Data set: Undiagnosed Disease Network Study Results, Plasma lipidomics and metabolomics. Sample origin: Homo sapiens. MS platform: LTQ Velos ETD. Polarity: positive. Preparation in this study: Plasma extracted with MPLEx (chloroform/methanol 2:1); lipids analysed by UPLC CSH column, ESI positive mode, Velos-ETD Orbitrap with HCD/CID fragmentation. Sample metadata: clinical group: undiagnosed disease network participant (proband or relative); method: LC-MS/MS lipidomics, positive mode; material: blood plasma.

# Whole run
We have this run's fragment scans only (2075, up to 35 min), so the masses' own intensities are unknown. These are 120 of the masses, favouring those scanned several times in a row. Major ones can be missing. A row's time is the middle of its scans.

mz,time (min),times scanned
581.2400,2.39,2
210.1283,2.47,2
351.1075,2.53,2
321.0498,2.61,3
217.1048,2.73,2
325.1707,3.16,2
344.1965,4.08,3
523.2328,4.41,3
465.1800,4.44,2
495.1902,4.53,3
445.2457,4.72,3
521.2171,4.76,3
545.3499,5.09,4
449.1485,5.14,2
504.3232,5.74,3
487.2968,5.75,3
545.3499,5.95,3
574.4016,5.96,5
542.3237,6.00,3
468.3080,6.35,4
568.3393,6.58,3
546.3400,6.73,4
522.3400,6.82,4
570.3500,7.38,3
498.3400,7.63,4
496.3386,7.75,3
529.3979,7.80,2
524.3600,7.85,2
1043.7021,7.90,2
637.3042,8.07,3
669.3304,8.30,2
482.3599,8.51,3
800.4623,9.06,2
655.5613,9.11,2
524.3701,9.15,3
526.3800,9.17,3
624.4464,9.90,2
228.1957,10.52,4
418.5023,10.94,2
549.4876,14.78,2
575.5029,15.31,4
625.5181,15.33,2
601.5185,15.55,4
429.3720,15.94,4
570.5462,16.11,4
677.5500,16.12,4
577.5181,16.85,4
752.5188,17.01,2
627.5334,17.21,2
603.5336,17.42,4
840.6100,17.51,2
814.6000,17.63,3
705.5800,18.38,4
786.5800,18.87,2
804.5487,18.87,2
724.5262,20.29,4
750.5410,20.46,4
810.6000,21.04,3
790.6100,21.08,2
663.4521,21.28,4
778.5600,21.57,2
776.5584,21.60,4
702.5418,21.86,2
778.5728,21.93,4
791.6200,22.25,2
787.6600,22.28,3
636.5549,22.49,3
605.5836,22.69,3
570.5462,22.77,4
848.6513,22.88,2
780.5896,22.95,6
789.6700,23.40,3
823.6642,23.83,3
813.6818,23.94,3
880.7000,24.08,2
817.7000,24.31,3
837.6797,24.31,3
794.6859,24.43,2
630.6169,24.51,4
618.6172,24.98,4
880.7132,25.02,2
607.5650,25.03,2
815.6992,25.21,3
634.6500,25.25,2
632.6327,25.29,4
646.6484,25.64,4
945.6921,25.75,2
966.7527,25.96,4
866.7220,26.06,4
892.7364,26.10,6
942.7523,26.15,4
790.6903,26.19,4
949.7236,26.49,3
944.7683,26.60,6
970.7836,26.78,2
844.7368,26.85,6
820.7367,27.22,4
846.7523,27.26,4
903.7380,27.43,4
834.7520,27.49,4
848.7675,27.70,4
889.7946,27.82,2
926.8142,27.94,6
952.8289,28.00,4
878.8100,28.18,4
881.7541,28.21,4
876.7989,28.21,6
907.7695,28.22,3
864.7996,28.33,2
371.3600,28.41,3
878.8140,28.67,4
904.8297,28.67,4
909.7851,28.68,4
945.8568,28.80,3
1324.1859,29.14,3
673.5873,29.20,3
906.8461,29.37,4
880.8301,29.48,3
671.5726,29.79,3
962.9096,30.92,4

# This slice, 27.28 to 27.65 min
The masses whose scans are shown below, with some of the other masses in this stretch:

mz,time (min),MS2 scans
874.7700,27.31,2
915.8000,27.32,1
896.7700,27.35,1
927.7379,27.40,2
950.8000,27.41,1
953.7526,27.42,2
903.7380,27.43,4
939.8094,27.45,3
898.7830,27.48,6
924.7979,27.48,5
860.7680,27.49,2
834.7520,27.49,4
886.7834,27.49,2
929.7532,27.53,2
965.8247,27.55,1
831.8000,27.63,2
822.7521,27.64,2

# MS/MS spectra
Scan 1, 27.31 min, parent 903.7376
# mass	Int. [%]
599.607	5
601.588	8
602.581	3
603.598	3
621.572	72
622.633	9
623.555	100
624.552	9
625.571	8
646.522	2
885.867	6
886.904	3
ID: Likely formula C57H100O6 ([M+Na]+, ion C57H100NaO6+). Class: Glycerolipids. A better scan would help confirm this.

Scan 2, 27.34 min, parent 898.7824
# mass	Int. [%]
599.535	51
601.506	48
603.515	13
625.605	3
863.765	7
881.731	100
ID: Appears at about the same time as scan 1, and together they fit one molecule, C57H100O6, as [M+Na]+ there and [M+NH4]+ here. So this ion is probably C57H104NO6+.

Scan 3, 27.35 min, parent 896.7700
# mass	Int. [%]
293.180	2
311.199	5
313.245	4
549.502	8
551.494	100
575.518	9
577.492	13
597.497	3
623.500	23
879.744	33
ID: Precursor loses NH3 to 879.744. The ion is C57H102NO6+.

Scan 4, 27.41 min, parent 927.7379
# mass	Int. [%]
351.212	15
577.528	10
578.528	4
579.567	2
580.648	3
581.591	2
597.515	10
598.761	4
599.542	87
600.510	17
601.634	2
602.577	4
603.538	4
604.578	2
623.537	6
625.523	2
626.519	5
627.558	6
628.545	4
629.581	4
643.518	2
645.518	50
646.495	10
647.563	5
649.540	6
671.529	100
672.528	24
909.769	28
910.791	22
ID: The ion is C59H100NaO6+. A better scan would help confirm this.

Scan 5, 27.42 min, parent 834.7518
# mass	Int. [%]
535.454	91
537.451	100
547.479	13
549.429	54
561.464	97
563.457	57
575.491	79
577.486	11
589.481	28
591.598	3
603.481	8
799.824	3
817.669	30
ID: Tentative composition C52H100NO6+. Some main peaks are unassigned, so the spectrum may be mixed.

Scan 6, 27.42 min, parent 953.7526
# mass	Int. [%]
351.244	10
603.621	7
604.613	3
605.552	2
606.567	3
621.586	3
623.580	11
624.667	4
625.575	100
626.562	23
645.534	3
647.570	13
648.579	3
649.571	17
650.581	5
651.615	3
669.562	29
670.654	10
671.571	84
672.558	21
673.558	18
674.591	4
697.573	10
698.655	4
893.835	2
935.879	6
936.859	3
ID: Tentative composition C61H102NaO6+.

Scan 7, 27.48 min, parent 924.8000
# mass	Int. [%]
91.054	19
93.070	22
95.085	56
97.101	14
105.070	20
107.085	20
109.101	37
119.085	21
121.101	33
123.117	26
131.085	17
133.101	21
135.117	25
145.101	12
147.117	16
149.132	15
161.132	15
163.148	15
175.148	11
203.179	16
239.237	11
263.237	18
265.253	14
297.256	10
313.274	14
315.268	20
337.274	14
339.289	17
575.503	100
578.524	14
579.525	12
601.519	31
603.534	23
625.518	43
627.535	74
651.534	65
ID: Level 3: TG 56:6 | C59H102O6 | [M+NH4]+.

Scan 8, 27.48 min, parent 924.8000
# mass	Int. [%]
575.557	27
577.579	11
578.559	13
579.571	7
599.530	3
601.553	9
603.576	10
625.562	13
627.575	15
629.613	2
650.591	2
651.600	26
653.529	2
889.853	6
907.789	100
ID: The ion is C59H106NO6+. A better scan would help confirm this.

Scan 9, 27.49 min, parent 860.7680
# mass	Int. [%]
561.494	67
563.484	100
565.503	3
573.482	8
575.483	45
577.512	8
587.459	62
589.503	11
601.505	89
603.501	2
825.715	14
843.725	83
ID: Tentative composition C54H102NO6+.

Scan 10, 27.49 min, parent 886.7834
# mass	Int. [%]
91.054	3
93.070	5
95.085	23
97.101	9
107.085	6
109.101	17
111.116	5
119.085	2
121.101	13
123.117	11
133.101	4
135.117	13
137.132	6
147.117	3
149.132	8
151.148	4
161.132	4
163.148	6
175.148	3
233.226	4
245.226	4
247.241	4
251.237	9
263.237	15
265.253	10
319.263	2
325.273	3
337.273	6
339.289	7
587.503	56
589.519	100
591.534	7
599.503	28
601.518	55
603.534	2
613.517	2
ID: Lipid: TG 53:4 (C56H100O6, [M+NH4]+).

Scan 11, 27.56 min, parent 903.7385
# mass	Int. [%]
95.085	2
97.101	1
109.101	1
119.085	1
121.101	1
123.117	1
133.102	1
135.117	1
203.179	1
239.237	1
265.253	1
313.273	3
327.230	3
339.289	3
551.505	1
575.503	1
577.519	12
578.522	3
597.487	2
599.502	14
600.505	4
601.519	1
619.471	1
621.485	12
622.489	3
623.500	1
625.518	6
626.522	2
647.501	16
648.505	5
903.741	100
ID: Likely formula C57H100O6 ([M+Na]+, ion C57H100NaO6+). Class: Glycerolipids.

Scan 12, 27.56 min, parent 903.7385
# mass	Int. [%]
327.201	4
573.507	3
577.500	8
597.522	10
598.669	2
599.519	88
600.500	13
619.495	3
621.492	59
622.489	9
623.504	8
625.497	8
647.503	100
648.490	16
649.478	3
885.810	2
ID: Tentative composition C57H100NaO6+. A better scan would help confirm this.

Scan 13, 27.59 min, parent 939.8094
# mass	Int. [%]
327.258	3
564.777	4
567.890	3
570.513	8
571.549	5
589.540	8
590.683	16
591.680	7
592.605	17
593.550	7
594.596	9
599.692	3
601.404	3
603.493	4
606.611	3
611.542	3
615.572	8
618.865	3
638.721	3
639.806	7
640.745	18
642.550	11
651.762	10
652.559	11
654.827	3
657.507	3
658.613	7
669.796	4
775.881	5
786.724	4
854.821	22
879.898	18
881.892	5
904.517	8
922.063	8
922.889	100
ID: Tentative composition C59H107N2O6+. Another ion of the same compound would help confirm this.

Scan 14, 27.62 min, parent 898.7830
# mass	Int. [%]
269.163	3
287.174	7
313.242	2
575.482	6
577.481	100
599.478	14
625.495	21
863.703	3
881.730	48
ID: This mass peaks at the same time as that of scan 1, and the two masses fit one molecule, C57H100O6, as [M+Na]+ there and [M+NH4]+ here. That would make the ion C57H104NO6+.

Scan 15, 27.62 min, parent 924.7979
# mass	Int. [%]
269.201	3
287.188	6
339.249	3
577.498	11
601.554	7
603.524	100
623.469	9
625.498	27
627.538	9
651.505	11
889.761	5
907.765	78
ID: The ion is C59H106NO6+. A better scan would help confirm this.

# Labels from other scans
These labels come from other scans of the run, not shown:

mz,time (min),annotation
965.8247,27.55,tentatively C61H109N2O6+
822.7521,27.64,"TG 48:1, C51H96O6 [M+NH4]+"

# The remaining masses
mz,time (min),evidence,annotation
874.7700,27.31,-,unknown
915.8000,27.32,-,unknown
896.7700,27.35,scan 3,probably C57H102NO6+
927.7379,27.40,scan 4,probably C59H100NaO6+
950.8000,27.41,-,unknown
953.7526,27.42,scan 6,tentatively C61H102NaO6+
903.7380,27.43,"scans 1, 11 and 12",probably C57H100O6 [M+Na]+
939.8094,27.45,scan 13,tentatively C59H107N2O6+
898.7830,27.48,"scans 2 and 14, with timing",probably [M+NH4]+ of the molecule that gives 903.7380 (C57H100O6)
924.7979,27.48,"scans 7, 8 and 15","TG 56:6, C59H102O6 [M+NH4]+"
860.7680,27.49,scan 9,tentatively C54H102NO6+
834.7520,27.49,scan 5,tentatively C52H100NO6+ (the spectrum may be mixed)
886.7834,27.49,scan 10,"TG 53:4, C56H100O6 [M+NH4]+"
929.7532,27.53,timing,probably [M+Na]+ of the molecule that gives 924.7979 (TG 56:6)
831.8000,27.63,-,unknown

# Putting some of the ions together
- At 27.43 min, 2 masses probably come from one molecule, C57H100O6: 903.7380 [M+Na]+ and 898.7830 [M+NH4]+.
- At 27.48 min, 2 masses probably come from one molecule, TG 56:6 (C59H102O6): 924.7979 [M+NH4]+ and 929.7532 [M+Na]+.